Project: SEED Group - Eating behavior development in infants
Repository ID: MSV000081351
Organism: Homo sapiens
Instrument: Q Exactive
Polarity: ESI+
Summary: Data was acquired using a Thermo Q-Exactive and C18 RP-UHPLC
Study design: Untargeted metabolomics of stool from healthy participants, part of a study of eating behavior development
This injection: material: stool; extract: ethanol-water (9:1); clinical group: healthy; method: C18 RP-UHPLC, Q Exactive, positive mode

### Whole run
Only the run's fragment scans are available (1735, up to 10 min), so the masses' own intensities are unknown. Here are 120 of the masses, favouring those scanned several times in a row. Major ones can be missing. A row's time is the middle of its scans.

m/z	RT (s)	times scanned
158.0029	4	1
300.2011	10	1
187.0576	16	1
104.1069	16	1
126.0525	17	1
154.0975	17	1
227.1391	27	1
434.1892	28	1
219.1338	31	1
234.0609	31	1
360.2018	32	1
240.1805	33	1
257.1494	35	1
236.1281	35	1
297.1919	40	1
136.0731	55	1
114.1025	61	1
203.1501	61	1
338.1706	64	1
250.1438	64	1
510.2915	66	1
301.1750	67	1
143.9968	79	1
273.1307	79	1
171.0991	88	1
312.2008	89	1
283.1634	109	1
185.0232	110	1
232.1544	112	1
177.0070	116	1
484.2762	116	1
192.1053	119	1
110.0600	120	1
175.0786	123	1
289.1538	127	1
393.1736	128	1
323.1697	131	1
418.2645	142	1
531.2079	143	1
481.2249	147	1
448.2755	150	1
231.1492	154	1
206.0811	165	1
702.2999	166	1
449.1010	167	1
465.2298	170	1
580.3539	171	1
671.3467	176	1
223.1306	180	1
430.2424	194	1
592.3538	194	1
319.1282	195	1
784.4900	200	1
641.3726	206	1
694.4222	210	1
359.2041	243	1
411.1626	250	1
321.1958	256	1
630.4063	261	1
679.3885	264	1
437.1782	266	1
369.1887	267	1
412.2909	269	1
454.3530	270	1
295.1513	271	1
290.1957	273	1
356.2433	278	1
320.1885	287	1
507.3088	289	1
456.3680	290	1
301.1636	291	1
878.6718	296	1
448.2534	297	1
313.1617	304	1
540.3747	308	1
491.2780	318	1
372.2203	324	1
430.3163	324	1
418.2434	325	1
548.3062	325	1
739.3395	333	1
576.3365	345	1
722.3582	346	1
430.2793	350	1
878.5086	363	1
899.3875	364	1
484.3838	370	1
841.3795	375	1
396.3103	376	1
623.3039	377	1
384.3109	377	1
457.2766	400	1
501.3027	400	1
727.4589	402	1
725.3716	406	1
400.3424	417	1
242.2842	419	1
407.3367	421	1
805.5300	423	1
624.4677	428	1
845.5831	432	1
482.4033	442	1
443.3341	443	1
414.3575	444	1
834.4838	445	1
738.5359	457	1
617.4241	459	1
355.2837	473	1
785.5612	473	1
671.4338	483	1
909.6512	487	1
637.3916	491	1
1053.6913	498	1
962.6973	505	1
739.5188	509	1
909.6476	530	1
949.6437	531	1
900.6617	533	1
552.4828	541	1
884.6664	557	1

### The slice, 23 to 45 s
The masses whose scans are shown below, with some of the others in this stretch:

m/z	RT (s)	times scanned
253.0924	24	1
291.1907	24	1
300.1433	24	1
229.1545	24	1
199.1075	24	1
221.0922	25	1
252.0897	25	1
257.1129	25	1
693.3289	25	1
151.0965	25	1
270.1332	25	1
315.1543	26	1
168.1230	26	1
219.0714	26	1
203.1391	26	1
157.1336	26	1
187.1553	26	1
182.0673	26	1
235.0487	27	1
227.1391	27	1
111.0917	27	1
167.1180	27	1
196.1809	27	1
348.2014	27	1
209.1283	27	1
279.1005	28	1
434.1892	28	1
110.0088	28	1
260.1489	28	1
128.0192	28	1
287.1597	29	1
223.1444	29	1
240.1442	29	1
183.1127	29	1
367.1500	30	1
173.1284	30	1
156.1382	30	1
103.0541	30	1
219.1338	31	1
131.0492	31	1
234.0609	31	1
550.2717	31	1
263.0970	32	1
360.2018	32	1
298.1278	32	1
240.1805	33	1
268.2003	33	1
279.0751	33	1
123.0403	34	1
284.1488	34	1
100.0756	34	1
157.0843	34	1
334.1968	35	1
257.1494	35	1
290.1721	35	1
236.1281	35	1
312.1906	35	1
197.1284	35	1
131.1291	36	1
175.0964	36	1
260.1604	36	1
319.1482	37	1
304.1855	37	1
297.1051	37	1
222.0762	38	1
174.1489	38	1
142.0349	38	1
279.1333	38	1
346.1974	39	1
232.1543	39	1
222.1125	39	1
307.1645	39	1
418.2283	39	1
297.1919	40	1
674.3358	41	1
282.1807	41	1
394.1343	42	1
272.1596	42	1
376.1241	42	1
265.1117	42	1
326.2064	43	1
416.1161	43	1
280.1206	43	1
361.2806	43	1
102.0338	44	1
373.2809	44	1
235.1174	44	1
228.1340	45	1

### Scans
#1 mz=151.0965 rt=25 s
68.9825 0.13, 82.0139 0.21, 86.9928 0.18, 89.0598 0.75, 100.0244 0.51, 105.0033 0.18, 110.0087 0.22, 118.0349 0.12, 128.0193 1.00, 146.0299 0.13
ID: Composition C6H15O4+; not identified further. Much of the strong signal is not assigned to this ion.

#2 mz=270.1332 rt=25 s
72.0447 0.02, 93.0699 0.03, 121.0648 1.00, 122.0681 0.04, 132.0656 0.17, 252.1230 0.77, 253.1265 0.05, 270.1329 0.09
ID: Ion C13H20NO5+, likely [M+H]+ of C13H19NO5; structure open.
Peak formulas, by exact mass: 121.0648 C8H9O+ | 132.0656 C5H10NO3+ | 252.1230 C13H18NO4+ (H2O lost) | 270.1329 C13H20NO5+ (precursor)

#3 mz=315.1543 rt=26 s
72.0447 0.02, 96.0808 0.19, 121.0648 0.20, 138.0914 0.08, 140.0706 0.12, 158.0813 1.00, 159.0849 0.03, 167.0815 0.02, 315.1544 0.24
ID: Composition C14H23N2O6+; not identified further.
Peak formulas, by exact mass: 96.0808 C6H10N+ | 121.0648 C8H9O+ | 138.0914 C8H12NO+ | 140.0706 C7H10NO2+ | 158.0813 C7H12NO3+ | 315.1544 C14H23N2O6+ (precursor)

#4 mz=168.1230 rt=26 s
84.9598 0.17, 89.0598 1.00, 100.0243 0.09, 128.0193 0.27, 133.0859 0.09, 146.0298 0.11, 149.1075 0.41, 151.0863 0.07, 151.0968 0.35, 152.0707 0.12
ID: [M+NH4]+ of C6H14O4; best candidate, uncertain: Triethylene glycol, OCCOCCOCCO. Likely class: Organooxygen compounds.
Ranked candidates for C6H14O4 [M+NH4]+: Triethylene glycol, OCCOCCOCCO 67% | 1-[1-(1-hydroxyethoxy)ethoxy]ethanol, CC(O)OC(C)OC(C)O 4% | none of these 29%
Peak formulas, by exact mass: 89.0598 C4H9O2+ | 151.0968 C6H15O4+ (NH3 lost)

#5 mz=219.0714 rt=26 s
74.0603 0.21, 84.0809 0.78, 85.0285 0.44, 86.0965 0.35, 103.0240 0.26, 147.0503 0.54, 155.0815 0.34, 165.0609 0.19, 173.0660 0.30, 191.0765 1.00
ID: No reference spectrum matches. Formula: undetermined. Mass differences fit CO to 191.0765, CH2O2 to 173.0660.

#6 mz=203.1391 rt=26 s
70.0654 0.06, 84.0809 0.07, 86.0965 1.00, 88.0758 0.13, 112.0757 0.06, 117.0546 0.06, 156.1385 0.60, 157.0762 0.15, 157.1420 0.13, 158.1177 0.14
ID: Ion C9H19N2O3+, likely [M+H]+ of C9H18N2O3; structure open.
Peak formulas, by exact mass: 70.0654 C4H8N+ | 84.0809 C5H10N+ | 86.0965 C5H12N+ | 88.0758 C4H10NO+ | 112.0757 C6H10NO+ (C3H9NO2 lost) | 117.0546 C5H9O3+ (C4H10N2 lost) | 158.1177 C8H16NO2+ (CH3NO lost)

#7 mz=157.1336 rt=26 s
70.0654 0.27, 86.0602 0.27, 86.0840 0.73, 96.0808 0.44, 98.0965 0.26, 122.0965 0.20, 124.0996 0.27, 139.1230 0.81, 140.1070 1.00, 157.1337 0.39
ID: Ion C8H17N2O+, likely [M+H]+ of C8H16N2O; structure open.
Peak formulas, by exact mass: 70.0654 C4H8N+ (C4H9NO lost) | 86.0602 C4H8NO+ (C4H9N lost) | 96.0808 C6H10N+ (C2H7NO lost) | 98.0965 C6H12N+ (C2H5NO lost) | 122.0965 C8H12N+ (H2O + NH3 lost) | 139.1230 C8H15N2+ (H2O lost) | 140.1070 C8H14NO+ (NH3 lost) | 157.1337 C8H17N2O+ (precursor)

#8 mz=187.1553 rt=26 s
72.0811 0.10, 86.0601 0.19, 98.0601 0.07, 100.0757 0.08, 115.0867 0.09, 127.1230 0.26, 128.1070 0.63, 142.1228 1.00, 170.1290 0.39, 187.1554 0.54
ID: Ion C8H19N4O+, likely [M+H]+ of C8H18N4O; structure open. Likely class: Carboxylic acids and derivatives.
Ranked candidates for C8H18N4O [M+H]+: C3:0 Agmatine, CCC(=O)NCCCCNC(=N)N 36% | CC(=O)CNCCCCNC(=N)N 12% | CCC(=O)NC(=N)NCCCCN (in silico) 4% | none of these 48%
Peak formulas, by exact mass: 72.0811 C4H10N+ | 86.0601 C4H8NO+ | 98.0601 C5H8NO+ (C3H11N3 lost) | 100.0757 C5H10NO+ (C3H9N3 lost) | 115.0867 C5H11N2O+ (C3H8N2 lost) | 127.1230 C7H15N2+ (CH4N2O lost) | 128.1070 C7H14NO+ (CH5N3 lost) | 170.1290 C8H16N3O+ (NH3 lost) | 187.1554 C8H19N4O+ (precursor)

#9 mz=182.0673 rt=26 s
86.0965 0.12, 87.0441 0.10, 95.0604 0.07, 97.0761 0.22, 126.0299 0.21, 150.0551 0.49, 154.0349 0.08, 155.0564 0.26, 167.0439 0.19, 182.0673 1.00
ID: Best ion formula, uncertain: C6H8N5O2+. A better scan would help confirm this.

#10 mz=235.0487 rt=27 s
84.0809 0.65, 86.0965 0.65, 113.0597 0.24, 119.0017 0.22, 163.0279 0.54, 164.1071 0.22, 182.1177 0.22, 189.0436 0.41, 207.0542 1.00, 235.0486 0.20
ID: Likely metal adduct ion. A better scan would help confirm this.

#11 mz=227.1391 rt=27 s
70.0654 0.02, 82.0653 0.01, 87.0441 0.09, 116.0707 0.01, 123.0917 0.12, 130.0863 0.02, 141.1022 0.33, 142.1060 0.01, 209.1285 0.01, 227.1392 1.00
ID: Composition C11H19N2O3+; not identified further.
Peak formulas, by exact mass: 70.0654 C4H8N+ | 87.0441 C4H7O2+ | 123.0917 C7H11N2+ | 130.0863 C6H12NO2+ (C5H7NO lost) | 141.1022 C7H13N2O+ (C4H6O2 lost) | 227.1392 C11H19N2O3+ (precursor)

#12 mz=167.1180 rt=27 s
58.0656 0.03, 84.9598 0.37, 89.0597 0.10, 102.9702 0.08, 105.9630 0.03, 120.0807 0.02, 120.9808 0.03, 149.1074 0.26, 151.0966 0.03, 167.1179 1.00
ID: Ion C9H15N2O+, likely [M+H]+ of C9H14N2O; structure open.

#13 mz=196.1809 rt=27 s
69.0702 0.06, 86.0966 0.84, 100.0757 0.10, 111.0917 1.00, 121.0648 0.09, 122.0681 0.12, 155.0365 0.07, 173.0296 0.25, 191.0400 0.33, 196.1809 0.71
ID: Composition C11H22N3+; not identified further. Another ion of the same compound would help confirm this.
Peak formulas, by exact mass: 69.0702 C5H9+ | 86.0966 C5H12N+ | 111.0917 C6H11N2+ (C5H11N lost) | 196.1809 C11H22N3+ (precursor)

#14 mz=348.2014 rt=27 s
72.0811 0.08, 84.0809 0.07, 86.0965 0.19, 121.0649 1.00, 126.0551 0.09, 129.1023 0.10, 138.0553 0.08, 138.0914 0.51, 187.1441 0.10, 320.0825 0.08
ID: Best ion formula, uncertain: C16H30NO7+. The call may need more than this one scan.
Peak formulas, by exact mass: 121.0649 C8H9O+

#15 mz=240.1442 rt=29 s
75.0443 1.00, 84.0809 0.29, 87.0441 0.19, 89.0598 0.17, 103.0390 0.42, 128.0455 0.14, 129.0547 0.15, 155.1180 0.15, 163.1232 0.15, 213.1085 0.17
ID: Best ion formula, uncertain: C9H22NO6+. Another ion of the same compound would help confirm this.
Peak formulas, by exact mass: 75.0443 C3H7O2+ | 84.0809 C5H10N+ | 87.0441 C4H7O2+ | 89.0598 C4H9O2+ | 103.0390 C4H7O3+ | 129.0547 C6H9O3+

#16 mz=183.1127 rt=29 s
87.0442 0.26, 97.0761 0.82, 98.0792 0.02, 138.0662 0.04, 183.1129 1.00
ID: Ion C9H15N2O2+, likely [M+H]+ of C9H14N2O2; structure open.
Ranked candidates: CCCCC1=NCCN=C1C(=O)O as [M+H]+ (in silico) 6% | 2-(3-ethylimidazol-1-ium-1-yl)ethyl acetate, CCn1cc[n+](CCOC(C)=O)c1 as [M]+ 5% | none of these 89%
Peak formulas, by exact mass: 87.0442 C4H7O2+ (C5H8N2 lost) | 97.0761 C5H9N2+ (C4H6O2 lost) | 183.1129 C9H15N2O2+ (precursor)

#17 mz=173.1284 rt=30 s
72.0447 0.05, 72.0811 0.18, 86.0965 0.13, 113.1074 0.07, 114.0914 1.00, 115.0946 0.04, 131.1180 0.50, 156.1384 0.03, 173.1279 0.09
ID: Composition C8H17N2O2+; not identified further. Likely class: Carboxylic acids and derivatives.
Peak formulas, by exact mass: 72.0447 C3H6NO+ | 72.0811 C4H10N+ | 86.0965 C5H12N+ (C3H5NO2 lost) | 113.1074 C6H13N2+ (C2H4O2 lost) | 114.0914 C6H12NO+ (C2H5NO lost) | 131.1180 C6H15N2O+ (C2H2O lost) | 173.1279 C8H17N2O2+ (precursor)

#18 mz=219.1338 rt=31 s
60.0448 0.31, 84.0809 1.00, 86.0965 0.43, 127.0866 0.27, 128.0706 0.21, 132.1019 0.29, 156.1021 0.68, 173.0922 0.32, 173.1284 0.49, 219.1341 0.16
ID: Ion C9H19N2O4+, likely [M+H]+ of C9H18N2O4; structure open. Likely class: Carboxylic acids and derivatives.
Peak formulas, by exact mass: 60.0448 C2H6NO+ | 84.0809 C5H10N+ | 86.0965 C5H12N+ | 127.0866 C6H11N2O+ (C3H8O3 lost) | 128.0706 C6H10NO2+ (C3H9NO2 lost) | 132.1019 C6H14NO2+ (C3H5NO2 lost) | 156.1021 C8H14NO2+ (CH5NO2 lost) | 173.0922 C7H13N2O3+ (C2H6O lost) | 173.1284 C8H17N2O2+ (CH2O2 lost) | 219.1341 C9H19N2O4+ (precursor)

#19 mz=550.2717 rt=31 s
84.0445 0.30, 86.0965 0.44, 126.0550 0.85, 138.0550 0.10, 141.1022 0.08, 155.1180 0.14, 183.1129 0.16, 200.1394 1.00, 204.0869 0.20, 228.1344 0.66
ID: Ion C22H40N5O11+, likely [M+H]+ of C22H39N5O11; structure open.
Ranked candidates for C22H39N5O11 [M+H]+: CCC(C)C(NC(=O)C(N)CC(=O)NC1OC(CO)C(O)C(O)C1NC(C)=O)C(=O)NC(C(=O)O)C(C)O (in silico) 8% | CCC(C)C(NC(=O)C(N)CC(N)=O)C(=O)NC(C(=O)O)C(C)OC1OC(CO)C(O)C(O)C1NC(C)=O (in silico) 3% | none of these 89%
Peak formulas, by exact mass: 84.0445 C4H6NO+ | 86.0965 C5H12N+ | 126.0550 C6H8NO2+ | 138.0550 C7H8NO2+ | 141.1022 C7H13N2O+ | 155.1180 C8H15N2O+ | 183.1129 C9H15N2O2+ | 200.1394 C9H18N3O2+ | 204.0869 C8H14NO5+ | 228.1344 C10H18N3O3+

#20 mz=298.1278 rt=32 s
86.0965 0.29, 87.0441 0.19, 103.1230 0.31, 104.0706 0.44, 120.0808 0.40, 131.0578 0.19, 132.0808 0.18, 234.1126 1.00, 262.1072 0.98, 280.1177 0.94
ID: Ion C14H20NO6+, likely [M+H]+ of C14H19NO6; structure open. Likely class: Carboxylic acids and derivatives.
Ranked candidates for C14H19NO6 [M+H]+: O=C(O)C(Cc1ccccc1)NCC1(O)OCC(O)C1O 24% | O=C(O)C(Cc1ccccc1)NCC(=O)C(O)C(O)CO 19% | none of these 57%
Peak formulas, by exact mass: 86.0965 C5H12N+ | 87.0441 C4H7O2+ | 104.0706 C4H10NO2+ | 120.0808 C8H10N+ | 132.0808 C9H10N+ | 234.1126 C13H16NO3+ (CH2O2 + H2O lost) | 262.1072 C14H16NO4+ (2 H2O lost) | 280.1177 C14H18NO5+ (H2O lost)

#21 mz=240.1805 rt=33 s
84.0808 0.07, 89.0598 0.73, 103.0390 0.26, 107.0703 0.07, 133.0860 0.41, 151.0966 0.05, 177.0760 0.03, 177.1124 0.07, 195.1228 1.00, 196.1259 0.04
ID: Ion C10H26NO5+, likely [M+NH4]+ of C10H22O5; structure open. Likely class: Organooxygen compounds.
Ranked candidates for C10H22O5 [M+NH4]+: 3,6,9,12-Tetraoxatetradecan-1-ol, CCOCCOCCOCCOCCO 43% | none of these 57%
Peak formulas, by exact mass: 89.0598 C4H9O2+ | 103.0390 C4H7O3+ | 107.0703 C4H11O3+ | 151.0966 C6H15O4+ (C4H11NO lost) | 177.1124 C8H17O4+ | 195.1228 C8H19O5+ (C2H7N lost)

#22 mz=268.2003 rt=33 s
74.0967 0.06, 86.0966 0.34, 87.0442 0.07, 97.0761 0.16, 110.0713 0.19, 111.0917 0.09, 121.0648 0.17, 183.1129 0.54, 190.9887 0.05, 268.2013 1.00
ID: Best ion formula, uncertain: C14H26N3O2+. A better scan would help confirm this.
Peak formulas, by exact mass: 74.0967 C4H12N+ | 86.0966 C5H12N+ | 87.0442 C4H7O2+ | 97.0761 C5H9N2+ | 110.0713 C5H8N3+ | 111.0917 C6H11N2+ | 121.0648 C8H9O+ | 183.1129 C9H15N2O2+ (C5H11N lost) | 268.2013 C14H26N3O2+ (precursor)

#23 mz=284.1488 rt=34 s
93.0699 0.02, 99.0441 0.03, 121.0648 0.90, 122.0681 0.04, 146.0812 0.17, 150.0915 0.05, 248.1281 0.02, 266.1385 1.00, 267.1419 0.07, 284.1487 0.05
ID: Ion C14H22NO5+, likely [M+H]+ of C14H21NO5; structure open.
Peak formulas, by exact mass: 121.0648 C8H9O+ | 146.0812 C6H12NO3+ | 150.0915 C9H12NO+ | 266.1385 C14H20NO4+ (H2O lost) | 284.1487 C14H22NO5+ (precursor)

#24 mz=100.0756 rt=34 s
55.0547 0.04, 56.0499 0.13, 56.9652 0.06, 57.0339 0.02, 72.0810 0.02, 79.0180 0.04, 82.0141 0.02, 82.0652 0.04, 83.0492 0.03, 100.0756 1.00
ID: Composition C5H10NO+; not identified further. Possibly formed in the source.
Peak formulas, by exact mass: 55.0547 C4H7+ (CH3NO lost) | 56.0499 C3H6N+ (C2H4O lost) | 57.0339 C3H5O+ (C2H5N lost) | 72.0810 C4H10N+ (CO lost) | 82.0652 C5H8N+ (H2O lost) | 83.0492 C5H7O+ (NH3 lost) | 100.0756 C5H10NO+ (precursor)

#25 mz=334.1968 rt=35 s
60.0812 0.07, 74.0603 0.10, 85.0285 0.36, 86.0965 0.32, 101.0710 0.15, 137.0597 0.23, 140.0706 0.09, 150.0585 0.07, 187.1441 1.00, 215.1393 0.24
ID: Ion C14H28N3O6+, likely [M+H]+ of C14H27N3O6; structure open. Likely class: Polypeptides.
Ranked candidates for C14H27N3O6 [M+H]+: Thr-Leu-Thr, CC(C)CC(NC(=O)C(N)C(C)O)C(=O)NC(C(=O)O)C(C)O 18% | Thr-Ile-Thr, CCC(C)C(NC(=O)C(N)C(C)O)C(=O)NC(C(=O)O)C(C)O 11% | none of these 71%
Peak formulas, by exact mass: 60.0812 C3H10N+ | 74.0603 C3H8NO+ | 85.0285 C4H5O2+ | 86.0965 C5H12N+ | 101.0710 C4H9N2O+ | 137.0597 C8H9O2+ | 140.0706 C7H10NO2+ | 187.1441 C9H19N2O2+ | 215.1393 C10H19N2O3+

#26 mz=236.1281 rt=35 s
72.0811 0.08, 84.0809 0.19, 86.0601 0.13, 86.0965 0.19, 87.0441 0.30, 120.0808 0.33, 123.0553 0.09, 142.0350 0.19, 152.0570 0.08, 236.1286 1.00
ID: Best ion formula, uncertain: C13H18NO3+.
Peak formulas, by exact mass: 72.0811 C4H10N+ | 84.0809 C5H10N+ | 86.0601 C4H8NO+ | 86.0965 C5H12N+ | 87.0441 C4H7O2+ | 120.0808 C8H10N+ | 236.1286 C13H18NO3+ (precursor)

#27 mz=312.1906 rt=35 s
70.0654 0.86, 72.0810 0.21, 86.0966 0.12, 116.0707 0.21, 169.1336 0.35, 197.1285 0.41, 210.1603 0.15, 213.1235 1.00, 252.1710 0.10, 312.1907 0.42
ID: Level 3: C15H25N3O4 | [M+H]+ | Val-pro-pro or isomer | CC(C)C(N)C(=O)N1CCCC1C(=O)N1CCCC1C(=O)O. (Organic Polymers > Polypeptides).
Peak formulas, by exact mass: 70.0654 C4H8N+ | 72.0810 C4H10N+ | 116.0707 C5H10NO2+ | 169.1336 C9H17N2O+ | 197.1285 C10H17N2O2+ | 213.1235 C10H17N2O3+ (C5H9NO lost) | 312.1907 C15H26N3O4+ (precursor)

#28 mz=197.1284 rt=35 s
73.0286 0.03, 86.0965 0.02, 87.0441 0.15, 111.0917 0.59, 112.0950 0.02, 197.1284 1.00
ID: Composition C10H17N2O2+; not identified further.
Peak formulas, by exact mass: 73.0286 C3H5O2+ | 87.0441 C4H7O2+ | 111.0917 C6H11N2+ (C4H6O2 lost) | 197.1284 C10H17N2O2+ (precursor)

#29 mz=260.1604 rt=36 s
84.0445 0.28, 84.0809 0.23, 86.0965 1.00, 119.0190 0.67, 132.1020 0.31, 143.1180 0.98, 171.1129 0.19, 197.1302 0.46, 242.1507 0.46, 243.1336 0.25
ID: Ion C11H22N3O4+, likely [M+H]+ of C11H21N3O4; structure open. Likely class: Carboxylic acids and derivatives.
Ranked candidates for C11H21N3O4 [M+H]+: Gln-Ile, CCC(C)C(NC(=O)C(N)CCC(N)=O)C(=O)O 13% | Gln-Leu, CC(C)CC(NC(=O)C(N)CCC(N)=O)C(=O)O 4% | none of these 83%
Peak formulas, by exact mass: 84.0445 C4H6NO+ | 84.0809 C5H10N+ | 86.0965 C5H12N+ | 132.1020 C6H14NO2+ | 143.1180 C7H15N2O+ | 171.1129 C8H15N2O2+ (C3H7NO2 lost) | 242.1507 C11H20N3O3+ (H2O lost) | 243.1336 C11H19N2O4+ (NH3 lost)

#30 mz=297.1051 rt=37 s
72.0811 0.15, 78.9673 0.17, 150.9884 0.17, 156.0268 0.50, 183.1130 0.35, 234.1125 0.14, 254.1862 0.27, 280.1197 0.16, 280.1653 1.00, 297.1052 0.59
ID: Best ion formula, uncertain: C11H18N2NaO6+. Another ion of the same compound would help confirm this.
Peak formulas, by exact mass: 72.0811 C4H10N+ | 150.9884 C4H2NNaO4+• | 156.0268 C4H7NNaO4+ | 183.1130 C9H15N2O2+ | 297.1052 C11H18N2NaO6+ (precursor)

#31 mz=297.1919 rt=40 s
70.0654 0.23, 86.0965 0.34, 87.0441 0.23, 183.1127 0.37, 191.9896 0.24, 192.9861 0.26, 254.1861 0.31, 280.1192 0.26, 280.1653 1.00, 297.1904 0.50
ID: Best formula C14H24N4O3 as [M+H]+; not identified further.
Peak formulas, by exact mass: 70.0654 C4H8N+ | 86.0965 C5H12N+ | 87.0441 C4H7O2+ | 183.1127 C9H15N2O2+ | 254.1861 C13H24N3O2+ (HNCO lost) | 280.1653 C14H22N3O3+ (NH3 lost) | 297.1904 C14H25N4O3+ (precursor)

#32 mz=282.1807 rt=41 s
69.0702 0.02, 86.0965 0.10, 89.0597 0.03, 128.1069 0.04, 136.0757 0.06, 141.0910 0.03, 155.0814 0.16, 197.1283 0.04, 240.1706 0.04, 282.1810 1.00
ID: Best ion formula, uncertain: C14H24N3O3+.
Peak formulas, by exact mass: 69.0702 C5H9+ | 86.0965 C5H12N+ | 128.1069 C7H14NO+ | 136.0757 C8H10NO+ | 141.0910 C8H13O2+ | 155.0814 C7H11N2O2+ | 197.1283 C10H17N2O2+ (C4H7NO lost) | 240.1706 C12H22N3O2+ (C2H2O lost) | 282.1810 C14H24N3O3+ (precursor)

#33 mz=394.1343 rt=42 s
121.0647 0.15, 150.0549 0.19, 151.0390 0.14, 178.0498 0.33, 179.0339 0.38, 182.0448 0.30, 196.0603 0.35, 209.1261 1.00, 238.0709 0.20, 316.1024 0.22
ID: Composition C15H24NO11+; not identified further.
Peak formulas, by exact mass: 121.0647 C8H9O+ | 150.0549 C8H8NO2+ | 151.0390 C8H7O3+ | 178.0498 C9H8NO3+ | 179.0339 C9H7O4+ | 182.0448 C8H8NO4+ | 196.0603 C9H10NO4+ | 316.1024 C13H18NO8+ (C2H6O3 lost)

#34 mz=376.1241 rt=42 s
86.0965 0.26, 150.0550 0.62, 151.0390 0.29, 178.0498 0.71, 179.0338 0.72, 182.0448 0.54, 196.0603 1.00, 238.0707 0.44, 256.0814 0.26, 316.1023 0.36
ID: Composition C15H22NO10+; not identified further.
Ranked candidates: CC(=O)NC1C(O)CC(O)(C(=O)O)OC1C(OC(C)=O)C(O)COC(C)=O as [M+H-H2O]+ 9% | CC(=O)NC1C(O)C=C(C(=O)O)OC1C(OC(C)=O)C(O)COC(C)=O as [M+H]+ (in silico) 3% | CC(=O)NC1C(O)CC2(C(=O)O)OC(C(COC(C)=O)OC(C)=O)C1O2 as [M+H]+ (in silico) 3% | none of these 85%
Peak formulas, by exact mass: 86.0965 C5H12N+ | 150.0550 C8H8NO2+ | 151.0390 C8H7O3+ | 178.0498 C9H8NO3+ | 179.0338 C9H7O4+ | 182.0448 C8H8NO4+ | 196.0603 C9H10NO4+ | 238.0707 C11H12NO5+ | 256.0814 C11H14NO6+ | 316.1023 C13H18NO8+ (C2H4O2 lost)

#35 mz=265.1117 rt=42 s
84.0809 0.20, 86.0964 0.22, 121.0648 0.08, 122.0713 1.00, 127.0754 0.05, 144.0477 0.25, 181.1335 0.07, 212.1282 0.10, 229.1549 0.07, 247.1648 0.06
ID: Composition C12H17N4OS+; not identified further. Likely class: Diazines.
Peak formulas, by exact mass: 84.0809 C5H10N+ | 86.0964 C5H12N+ | 121.0648 C8H9O+ | 122.0713 C6H8N3+ | 144.0477 C6H10NOS+

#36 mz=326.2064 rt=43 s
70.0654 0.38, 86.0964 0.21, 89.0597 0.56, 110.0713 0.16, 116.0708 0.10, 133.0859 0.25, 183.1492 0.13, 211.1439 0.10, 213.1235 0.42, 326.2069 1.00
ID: Ion C16H28N3O4+, likely [M+H]+ of C16H27N3O4; structure open. Likely class: Polypeptides.
Ranked candidates for C16H27N3O4 [M+H]+: Ile-Pro-Pro, CCC(C)C(N)C(=O)N1CCCC1C(=O)N1CCCC1C(=O)O 21% | Leu-Pro-Pro, CC(C)CC(N)C(=O)N1CCCC1C(=O)N1CCCC1C(=O)O 14% | none of these 65%
Peak formulas, by exact mass: 70.0654 C4H8N+ | 86.0964 C5H12N+ | 110.0713 C5H8N3+ | 116.0708 C5H10NO2+ | 183.1492 C10H19N2O+ | 211.1439 C11H19N2O2+ | 213.1235 C10H17N2O3+ | 326.2069 C16H28N3O4+ (precursor)

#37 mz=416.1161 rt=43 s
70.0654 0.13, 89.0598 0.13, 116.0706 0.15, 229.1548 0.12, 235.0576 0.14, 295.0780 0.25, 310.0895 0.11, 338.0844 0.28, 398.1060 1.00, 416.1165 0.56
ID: Ion C15H23NNaO11+, likely [M+Na]+ of C15H23NO11; structure open.
Ranked candidates for C15H23NO11 [M+Na]+: CC(=O)NC1C(O)CC(O)(C(=O)O)OC1C(OC(C)=O)C(O)COC(C)=O 17% | CC(=O)NC1C(O)CC(O)(C(=O)O)OC1C(O)C(COC(C)=O)OC(C)=O 7% | CC(=O)NC(C(O)CC(=O)C(=O)O)C(O)C(OC(C)=O)C(O)COC(C)=O 5% | CC(=O)NC1C(C(O)C(O)CO)OC(O)(C(=O)O)C(C(C)=O)(C(C)=O)C1O 3% | none of these 68%
Peak formulas, by exact mass: 70.0654 C4H8N+ | 89.0598 C4H9O2+ | 116.0706 C5H10NO2+ | 235.0576 C10H12NaO5+ | 295.0780 C12H16NaO7+ | 310.0895 C12H17NNaO7+ | 338.0844 C13H17NNaO8+ (C2H6O3 lost) | 398.1060 C15H21NNaO10+ (H2O lost) | 416.1165 C15H23NNaO11+ (precursor)

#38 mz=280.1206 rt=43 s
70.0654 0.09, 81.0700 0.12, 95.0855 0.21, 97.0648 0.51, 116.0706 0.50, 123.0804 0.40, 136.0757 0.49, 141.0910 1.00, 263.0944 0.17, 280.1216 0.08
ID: Best ion formula, uncertain: C11H22NO5S+.
Peak formulas, by exact mass: 70.0654 C4H8N+ | 81.0700 C6H9+ | 95.0855 C7H11+ | 97.0648 C6H9O+ | 116.0706 C5H10NO2+ | 123.0804 C8H11O+ | 136.0757 C8H10NO+ | 141.0910 C8H13O2+ | 263.0944 C11H19O5S+ (NH3 lost) | 280.1216 C11H22NO5S+ (precursor)

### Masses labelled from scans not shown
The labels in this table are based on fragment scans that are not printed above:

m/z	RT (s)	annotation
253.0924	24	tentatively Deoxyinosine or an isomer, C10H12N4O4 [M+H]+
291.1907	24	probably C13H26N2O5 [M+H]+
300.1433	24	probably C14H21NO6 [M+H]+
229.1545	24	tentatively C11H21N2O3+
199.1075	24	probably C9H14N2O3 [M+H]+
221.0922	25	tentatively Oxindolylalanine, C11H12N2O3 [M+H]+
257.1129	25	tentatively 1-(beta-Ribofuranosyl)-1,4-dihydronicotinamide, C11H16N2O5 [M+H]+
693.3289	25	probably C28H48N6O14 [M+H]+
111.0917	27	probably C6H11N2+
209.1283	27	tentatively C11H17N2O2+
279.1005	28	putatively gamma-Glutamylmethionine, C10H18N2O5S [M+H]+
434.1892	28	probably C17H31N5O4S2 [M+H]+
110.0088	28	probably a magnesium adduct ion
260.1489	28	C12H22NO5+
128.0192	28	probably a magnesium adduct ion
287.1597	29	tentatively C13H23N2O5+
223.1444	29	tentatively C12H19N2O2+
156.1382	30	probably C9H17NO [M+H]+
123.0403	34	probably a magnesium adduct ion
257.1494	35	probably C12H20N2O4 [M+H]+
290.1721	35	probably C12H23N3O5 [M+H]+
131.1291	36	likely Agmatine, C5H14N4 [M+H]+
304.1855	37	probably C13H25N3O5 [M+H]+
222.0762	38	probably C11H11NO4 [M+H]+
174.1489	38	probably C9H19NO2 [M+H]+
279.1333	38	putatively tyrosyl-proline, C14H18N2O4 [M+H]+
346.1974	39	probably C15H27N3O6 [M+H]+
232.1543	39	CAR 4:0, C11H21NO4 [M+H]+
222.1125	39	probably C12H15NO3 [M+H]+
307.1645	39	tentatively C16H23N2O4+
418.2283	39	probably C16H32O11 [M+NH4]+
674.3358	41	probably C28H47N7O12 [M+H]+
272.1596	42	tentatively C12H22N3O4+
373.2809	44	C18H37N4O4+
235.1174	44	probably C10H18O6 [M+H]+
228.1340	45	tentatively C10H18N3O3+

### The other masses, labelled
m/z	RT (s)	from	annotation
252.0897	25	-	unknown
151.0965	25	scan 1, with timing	probably [M+H]+ of the molecule that gives 168.1230 (tentatively Triethylene glycol), usually a lab contaminant
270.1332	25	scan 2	probably C13H19NO5 [M+H]+
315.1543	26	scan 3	C14H23N2O6+
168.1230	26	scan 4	tentatively Triethylene glycol, C6H14O4 [M+NH4]+, usually a lab contaminant
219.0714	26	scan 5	unknown
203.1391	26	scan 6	probably C9H18N2O3 [M+H]+
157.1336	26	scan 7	probably C8H16N2O [M+H]+
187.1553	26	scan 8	probably C8H18N4O [M+H]+
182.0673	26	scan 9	tentatively C6H8N5O2+
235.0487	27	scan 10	probably a metal adduct ion
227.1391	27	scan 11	C11H19N2O3+
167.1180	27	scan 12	probably C9H14N2O [M+H]+
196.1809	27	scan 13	probably C11H22N3+
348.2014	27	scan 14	tentatively C16H30NO7+
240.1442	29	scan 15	tentatively C9H22NO6+
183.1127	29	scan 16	probably C9H14N2O2 [M+H]+
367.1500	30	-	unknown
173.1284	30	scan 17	C8H17N2O2+
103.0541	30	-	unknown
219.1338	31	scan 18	probably C9H18N2O4 [M+H]+
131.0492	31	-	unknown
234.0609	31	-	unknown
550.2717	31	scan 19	probably C22H39N5O11 [M+H]+
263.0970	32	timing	probably [M+2Na-H]+ of the molecule that gives 219.1338 (C9H18N2O4)
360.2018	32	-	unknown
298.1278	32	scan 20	probably C14H19NO6 [M+H]+
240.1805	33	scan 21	probably C10H22O5 [M+NH4]+
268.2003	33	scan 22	tentatively C14H26N3O2+
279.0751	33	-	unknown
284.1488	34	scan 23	probably C14H21NO5 [M+H]+
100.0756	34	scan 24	probably C5H10NO+
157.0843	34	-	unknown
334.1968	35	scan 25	probably C14H27N3O6 [M+H]+
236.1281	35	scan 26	tentatively C13H18NO3+
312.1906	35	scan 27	tentatively Val-pro-pro or an isomer, C15H25N3O4 [M+H]+
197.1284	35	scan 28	C10H17N2O2+
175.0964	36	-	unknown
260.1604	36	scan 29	probably C11H21N3O4 [M+H]+
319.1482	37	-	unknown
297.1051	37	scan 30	tentatively C11H18N2NaO6+
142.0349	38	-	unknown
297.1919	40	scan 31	probably C14H24N4O3 [M+H]+
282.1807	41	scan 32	tentatively C14H24N3O3+
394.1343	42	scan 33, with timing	probably [M+H]+ of the molecule that gives 416.1161 (C15H23NO11)
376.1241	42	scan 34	C15H22NO10+
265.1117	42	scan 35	C12H17N4OS+
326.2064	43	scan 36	probably C16H27N3O4 [M+H]+
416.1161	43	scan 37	probably C15H23NO11 [M+Na]+
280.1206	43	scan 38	tentatively C11H22NO5S+
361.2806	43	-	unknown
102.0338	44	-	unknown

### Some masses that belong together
- At 26 s, 2 masses probably come from one molecule, tentatively Triethylene glycol (C6H14O4), usually a lab contaminant: 168.1230 [M+NH4]+ and 151.0965 [M+H]+.
- At 31 s, 2 masses probably come from one molecule, C9H18N2O4: 219.1338 [M+H]+ and 263.0970 [M+2Na-H]+.
- At 43 s, 2 masses probably come from one molecule, C15H23NO11: 416.1161 [M+Na]+ and 394.1343 [M+H]+.